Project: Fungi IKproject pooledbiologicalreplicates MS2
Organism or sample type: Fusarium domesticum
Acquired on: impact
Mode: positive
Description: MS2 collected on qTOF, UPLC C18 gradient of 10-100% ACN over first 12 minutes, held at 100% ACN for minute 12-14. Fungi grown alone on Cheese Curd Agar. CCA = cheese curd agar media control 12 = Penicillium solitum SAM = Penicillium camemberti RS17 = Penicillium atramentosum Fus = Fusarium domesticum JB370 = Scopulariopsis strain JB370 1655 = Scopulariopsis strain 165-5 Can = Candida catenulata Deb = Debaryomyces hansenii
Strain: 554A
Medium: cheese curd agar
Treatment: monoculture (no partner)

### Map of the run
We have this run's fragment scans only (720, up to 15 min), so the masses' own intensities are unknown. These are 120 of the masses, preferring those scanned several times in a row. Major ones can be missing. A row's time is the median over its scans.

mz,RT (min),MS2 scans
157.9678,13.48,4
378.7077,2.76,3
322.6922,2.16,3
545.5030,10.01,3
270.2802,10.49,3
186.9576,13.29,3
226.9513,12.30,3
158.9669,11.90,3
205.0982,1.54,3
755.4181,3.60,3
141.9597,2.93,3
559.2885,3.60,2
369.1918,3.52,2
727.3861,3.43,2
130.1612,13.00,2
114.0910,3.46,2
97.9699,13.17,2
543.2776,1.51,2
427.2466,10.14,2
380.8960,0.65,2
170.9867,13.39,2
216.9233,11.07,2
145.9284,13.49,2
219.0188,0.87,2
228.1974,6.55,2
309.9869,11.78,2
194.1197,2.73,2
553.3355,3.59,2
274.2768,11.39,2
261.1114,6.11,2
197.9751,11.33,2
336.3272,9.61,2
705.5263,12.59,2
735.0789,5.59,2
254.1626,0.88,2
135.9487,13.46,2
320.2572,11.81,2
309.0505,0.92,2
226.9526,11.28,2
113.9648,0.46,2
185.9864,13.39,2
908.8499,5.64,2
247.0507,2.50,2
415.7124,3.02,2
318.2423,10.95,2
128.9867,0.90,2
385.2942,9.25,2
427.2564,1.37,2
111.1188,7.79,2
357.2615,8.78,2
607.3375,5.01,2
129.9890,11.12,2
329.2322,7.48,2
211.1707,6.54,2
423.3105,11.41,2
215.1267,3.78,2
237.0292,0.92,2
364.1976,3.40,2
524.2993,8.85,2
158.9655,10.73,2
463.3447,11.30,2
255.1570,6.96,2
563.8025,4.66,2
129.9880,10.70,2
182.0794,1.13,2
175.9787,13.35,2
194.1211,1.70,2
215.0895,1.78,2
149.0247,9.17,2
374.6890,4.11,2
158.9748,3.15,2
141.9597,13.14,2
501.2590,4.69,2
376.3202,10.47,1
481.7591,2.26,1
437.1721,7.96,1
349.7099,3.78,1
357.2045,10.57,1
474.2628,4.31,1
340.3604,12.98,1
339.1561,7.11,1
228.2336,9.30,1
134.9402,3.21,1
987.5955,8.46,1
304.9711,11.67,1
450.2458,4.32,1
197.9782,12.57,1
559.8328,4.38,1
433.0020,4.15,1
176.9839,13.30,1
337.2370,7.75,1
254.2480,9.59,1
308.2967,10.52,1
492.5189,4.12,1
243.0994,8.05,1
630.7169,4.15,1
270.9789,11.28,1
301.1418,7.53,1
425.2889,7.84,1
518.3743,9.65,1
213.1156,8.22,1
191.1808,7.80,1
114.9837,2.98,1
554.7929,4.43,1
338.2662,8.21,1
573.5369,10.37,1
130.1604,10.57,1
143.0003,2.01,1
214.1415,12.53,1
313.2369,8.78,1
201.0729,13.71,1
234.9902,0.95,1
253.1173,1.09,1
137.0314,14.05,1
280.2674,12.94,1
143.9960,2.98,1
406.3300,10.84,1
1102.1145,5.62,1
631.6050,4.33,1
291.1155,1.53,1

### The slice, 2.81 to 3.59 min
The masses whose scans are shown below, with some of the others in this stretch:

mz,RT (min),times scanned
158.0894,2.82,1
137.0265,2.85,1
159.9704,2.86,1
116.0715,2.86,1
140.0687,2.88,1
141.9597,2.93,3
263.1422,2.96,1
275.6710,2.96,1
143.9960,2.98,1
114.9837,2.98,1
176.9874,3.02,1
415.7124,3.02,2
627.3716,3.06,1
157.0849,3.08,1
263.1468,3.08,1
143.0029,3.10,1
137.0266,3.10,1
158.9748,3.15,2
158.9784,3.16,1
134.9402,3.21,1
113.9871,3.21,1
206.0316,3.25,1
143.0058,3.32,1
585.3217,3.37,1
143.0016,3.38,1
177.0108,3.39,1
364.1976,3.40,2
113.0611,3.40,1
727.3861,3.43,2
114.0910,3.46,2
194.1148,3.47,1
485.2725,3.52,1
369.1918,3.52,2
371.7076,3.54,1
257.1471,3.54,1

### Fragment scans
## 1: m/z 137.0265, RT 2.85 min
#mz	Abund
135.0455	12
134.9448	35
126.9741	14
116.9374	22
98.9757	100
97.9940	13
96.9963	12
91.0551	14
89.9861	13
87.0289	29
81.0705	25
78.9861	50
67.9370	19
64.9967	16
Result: Fragments: 96.9963 CH5O3S+, 78.9861 CH3O2S+. Tentative composition C4H9O3S+. Some main peaks are unassigned, so the spectrum may be mixed.

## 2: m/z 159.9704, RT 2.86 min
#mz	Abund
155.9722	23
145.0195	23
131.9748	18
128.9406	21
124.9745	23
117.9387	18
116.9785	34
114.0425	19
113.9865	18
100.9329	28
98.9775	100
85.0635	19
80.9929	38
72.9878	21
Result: Neutral losses: CO to 131.9748.

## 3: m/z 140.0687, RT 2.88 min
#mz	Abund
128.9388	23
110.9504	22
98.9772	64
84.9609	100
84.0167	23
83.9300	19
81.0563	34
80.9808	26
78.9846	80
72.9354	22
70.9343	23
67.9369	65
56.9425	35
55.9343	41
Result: Unknown.

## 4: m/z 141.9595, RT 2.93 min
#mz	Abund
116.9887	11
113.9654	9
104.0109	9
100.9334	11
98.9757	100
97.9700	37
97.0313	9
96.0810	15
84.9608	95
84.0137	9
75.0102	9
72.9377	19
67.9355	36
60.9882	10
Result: Neutral losses: CO2 to 97.9700.

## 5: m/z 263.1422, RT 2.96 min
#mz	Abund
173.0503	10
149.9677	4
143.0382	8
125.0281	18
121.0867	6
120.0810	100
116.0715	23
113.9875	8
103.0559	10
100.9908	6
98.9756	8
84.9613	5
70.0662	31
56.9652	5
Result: Tentative formulas, best first: C11H23N2O3S+, score 0.31. Small ions: 116.0715 C5H10NO2+, 70.0662 C4H8N+. Possible markers: 70.0662 (proline immonium).

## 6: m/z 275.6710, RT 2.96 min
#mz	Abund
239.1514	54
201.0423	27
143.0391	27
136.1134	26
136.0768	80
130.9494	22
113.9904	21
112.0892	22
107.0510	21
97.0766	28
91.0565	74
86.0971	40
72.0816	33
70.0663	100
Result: Small ions: 72.0816 C4H10N+, 70.0663 C4H8N+. Possible markers: 70.0663 (proline immonium).

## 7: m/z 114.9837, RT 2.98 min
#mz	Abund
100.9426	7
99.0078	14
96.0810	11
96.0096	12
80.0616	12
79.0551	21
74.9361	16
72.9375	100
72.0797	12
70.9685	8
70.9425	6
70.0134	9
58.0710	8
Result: Neutral losses: C3H6 to 72.9375.

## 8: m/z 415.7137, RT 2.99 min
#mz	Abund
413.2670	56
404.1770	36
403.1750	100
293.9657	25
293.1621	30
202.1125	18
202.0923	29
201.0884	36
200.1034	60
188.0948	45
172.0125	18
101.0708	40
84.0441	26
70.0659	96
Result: Small ions: 101.0708 C4H9N2O+, 70.0659 C4H8N+. Possible markers: 70.0659 (proline immonium).

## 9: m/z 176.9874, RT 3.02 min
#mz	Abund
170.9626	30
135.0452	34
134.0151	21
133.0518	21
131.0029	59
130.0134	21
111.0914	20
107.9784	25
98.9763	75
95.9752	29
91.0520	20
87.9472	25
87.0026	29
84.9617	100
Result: No annotation.

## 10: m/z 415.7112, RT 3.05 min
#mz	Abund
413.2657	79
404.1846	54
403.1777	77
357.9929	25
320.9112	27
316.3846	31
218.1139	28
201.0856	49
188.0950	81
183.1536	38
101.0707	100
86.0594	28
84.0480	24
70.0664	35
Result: Small ions: 101.0707 C4H9N2O+, 86.0594 C4H8NO+, 70.0664 C4H8N+. Possible markers: 70.0664 (proline immonium).

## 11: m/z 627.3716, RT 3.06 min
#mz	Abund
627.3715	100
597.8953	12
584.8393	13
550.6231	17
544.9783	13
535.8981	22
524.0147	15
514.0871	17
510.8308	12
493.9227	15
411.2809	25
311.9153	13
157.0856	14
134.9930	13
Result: Composition C29H51N6O9+; not identified further. A better scan would help confirm this. Some main peaks are unassigned, so the spectrum may be mixed.

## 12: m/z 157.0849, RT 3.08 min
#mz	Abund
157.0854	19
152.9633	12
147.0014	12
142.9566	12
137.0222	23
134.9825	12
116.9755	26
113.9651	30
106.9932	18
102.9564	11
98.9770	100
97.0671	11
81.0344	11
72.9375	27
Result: Small ions: 81.0344 C5H5O+.

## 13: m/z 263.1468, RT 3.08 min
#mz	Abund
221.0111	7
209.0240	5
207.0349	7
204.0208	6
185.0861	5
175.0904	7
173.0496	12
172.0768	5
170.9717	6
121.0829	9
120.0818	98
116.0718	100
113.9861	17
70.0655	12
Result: Small ions: 120.0818 C8H10N+, 70.0655 C4H8N+. Possible markers: 120.0818 (phenylalanine immonium).

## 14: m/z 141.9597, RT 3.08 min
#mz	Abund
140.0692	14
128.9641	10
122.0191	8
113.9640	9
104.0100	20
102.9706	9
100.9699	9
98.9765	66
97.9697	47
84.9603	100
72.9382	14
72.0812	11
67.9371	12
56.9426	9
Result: Neutral losses: CO2 to 97.9697.

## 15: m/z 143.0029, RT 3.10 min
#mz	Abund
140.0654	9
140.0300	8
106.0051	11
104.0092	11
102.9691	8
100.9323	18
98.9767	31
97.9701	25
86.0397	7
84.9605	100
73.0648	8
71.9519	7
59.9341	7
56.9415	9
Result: Fragment formulas: 98.9767 C2H5Cl2+, 84.9605 CH3Cl2+, 73.0648 C4H9O+. Tentative composition C4H9Cl2O+.
Candidates for C4H8Cl2O [M+H]+, with the chance of each: Bis(chloroethyl) ether, ClCCOCCCl (0.10) | none of these (0.90)

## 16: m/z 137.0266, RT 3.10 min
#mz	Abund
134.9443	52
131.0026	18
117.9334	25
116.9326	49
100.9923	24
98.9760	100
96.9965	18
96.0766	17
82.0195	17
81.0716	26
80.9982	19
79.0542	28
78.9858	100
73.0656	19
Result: Peaks explained: 96.9965 CH5O3S+, 78.9858 CH3O2S+, 73.0656 C4H9O+. Tentative composition C4H9O3S+. Some main peaks are unassigned, so the spectrum may be mixed.

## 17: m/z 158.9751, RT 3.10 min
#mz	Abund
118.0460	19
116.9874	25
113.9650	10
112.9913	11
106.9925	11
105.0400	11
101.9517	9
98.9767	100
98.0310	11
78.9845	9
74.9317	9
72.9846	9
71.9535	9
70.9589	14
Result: No annotation.

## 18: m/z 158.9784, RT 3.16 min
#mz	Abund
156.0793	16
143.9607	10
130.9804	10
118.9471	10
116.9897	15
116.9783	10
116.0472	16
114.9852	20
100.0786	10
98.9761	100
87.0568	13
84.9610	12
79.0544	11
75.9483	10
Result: Unknown.

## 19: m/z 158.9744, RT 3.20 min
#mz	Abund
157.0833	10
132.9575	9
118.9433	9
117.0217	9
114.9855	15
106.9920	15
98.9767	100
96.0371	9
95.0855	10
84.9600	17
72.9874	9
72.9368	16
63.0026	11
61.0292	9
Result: Neutral losses: CO2 to 114.9855.

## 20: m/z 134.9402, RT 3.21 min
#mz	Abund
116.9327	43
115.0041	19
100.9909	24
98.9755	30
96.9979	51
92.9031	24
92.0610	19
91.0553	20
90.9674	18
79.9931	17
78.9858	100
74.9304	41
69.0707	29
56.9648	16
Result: Unknown.

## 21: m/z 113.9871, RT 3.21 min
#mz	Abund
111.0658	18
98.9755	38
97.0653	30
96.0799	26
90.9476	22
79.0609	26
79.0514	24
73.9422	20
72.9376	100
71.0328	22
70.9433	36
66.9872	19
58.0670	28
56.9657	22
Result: Unassigned.

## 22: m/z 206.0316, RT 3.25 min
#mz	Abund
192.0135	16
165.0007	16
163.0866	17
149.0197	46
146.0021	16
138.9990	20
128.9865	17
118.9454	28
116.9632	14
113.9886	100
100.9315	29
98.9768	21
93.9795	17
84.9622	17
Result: Unassigned.

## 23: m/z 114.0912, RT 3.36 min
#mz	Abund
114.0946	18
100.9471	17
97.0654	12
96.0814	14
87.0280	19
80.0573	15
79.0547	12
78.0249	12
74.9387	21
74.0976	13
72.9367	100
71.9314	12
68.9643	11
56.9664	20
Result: Fragments: 97.0654 C6H9O+, 96.0814 C6H10N+, 79.0547 C6H7+. C6H12NO+; most likely C6H11NO as [M+H]+. No structure assigned. Some main peaks are unassigned, so the spectrum may be mixed.

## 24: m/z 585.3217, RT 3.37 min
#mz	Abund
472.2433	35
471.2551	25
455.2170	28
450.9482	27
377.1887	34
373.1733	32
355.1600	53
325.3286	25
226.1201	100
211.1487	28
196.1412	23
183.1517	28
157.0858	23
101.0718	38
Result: C26H45N6O9+; most likely C26H44N6O9 as [M+H]+. No structure assigned. A better scan would help confirm this.

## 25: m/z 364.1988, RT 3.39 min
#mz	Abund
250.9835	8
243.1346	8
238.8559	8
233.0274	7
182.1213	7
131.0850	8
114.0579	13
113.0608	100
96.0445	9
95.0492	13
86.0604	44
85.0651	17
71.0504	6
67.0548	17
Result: Small ions: 113.0608 C6H9O2+, 86.0604 C4H8NO+, 71.0504 C4H7O+, 67.0548 C5H7+.

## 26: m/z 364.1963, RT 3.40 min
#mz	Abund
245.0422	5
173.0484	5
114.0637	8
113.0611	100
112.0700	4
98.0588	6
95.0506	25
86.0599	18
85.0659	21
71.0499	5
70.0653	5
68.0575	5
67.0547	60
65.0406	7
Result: Fragment formulas: 113.0611 C6H9O2+, 95.0506 C6H7O+, 67.0547 C5H7+. Tentative composition C16H30NO8+.

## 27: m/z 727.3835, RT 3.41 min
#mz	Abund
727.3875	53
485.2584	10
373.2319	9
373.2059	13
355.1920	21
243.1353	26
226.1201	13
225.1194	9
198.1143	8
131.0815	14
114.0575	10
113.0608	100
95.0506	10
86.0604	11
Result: Assigned product ions: 226.1201 C10H16N3O3+, 225.1194 C6H17N4O5+, 131.0815 C5H11N2O2+, 113.0608 C6H9O2+, 95.0506 C6H7O+, 86.0604 C4H8NO+. [M+H]+ of C33H54N6O12; best candidate, uncertain: desferricoprogen B, CC(=CC(=O)N(O)CCCC(N)C(=O)OCCC(C)=CC(=O)N(O)CCCC1N=C(O)C(CCCN(O)C(=O)C=C(C)CCO)N=C1O)CCO.
Candidates for C33H54N6O12 [M+H]+, with the chance of each: desferricoprogen B, CC(=CC(=O)N(O)CCCC(N)C(=O)OCCC(C)=CC(=O)N(O)CCCC1N=C(O)C(CCCN(O)C(=O)C=C(C)CCO)N=C1O)CCO (0.51) | CC1=CC(=O)N(O)CCCC(N)C(=O)OCCC(C)=CC(=O)N(O)CCCC(N)C(=O)OCCC(C)=CC(=O)N(O)CCCC(N)C(=O)OCC1 (0.19) | none of these (0.30)

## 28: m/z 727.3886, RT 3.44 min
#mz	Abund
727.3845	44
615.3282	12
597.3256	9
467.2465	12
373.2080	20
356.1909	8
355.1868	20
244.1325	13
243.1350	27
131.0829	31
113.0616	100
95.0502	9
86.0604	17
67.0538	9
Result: Composition C33H55N6O12+; not identified further.

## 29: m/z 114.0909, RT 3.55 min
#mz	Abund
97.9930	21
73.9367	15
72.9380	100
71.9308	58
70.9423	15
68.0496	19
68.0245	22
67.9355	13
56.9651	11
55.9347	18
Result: Tentative composition C6H12NO+. Some main peaks are unassigned, so the spectrum may be mixed.

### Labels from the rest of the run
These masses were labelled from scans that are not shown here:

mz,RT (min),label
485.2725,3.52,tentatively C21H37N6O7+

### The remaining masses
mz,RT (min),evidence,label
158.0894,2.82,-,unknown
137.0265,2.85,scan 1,tentatively C4H9O3S+ (the spectrum may be mixed)
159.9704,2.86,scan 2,unknown
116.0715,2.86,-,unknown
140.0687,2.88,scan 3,unknown
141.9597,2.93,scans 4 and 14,unknown
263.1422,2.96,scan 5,unknown
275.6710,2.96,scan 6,unknown
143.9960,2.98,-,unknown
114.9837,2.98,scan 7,unknown
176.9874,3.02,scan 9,unknown
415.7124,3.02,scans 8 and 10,unknown
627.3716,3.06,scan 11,probably C29H51N6O9+ (the spectrum may be mixed)
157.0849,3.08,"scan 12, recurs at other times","unknown (perhaps background, or a peak's tail)"
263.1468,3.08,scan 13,unknown
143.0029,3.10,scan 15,tentatively C4H9Cl2O+
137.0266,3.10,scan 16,tentatively C4H9O3S+ (the spectrum may be mixed)
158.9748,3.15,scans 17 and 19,unknown
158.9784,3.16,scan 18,unknown
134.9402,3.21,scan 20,unknown
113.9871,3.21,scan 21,unknown
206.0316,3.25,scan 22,unknown
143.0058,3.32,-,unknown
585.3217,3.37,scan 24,probably C26H44N6O9 [M+H]+
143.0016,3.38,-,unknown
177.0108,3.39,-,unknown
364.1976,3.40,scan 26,tentatively C16H30NO8+
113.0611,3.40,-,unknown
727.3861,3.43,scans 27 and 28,"tentatively desferricoprogen B, C33H54N6O12 [M+H]+"
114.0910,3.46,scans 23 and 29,probably C6H11NO [M+H]+ (the spectrum may be mixed)
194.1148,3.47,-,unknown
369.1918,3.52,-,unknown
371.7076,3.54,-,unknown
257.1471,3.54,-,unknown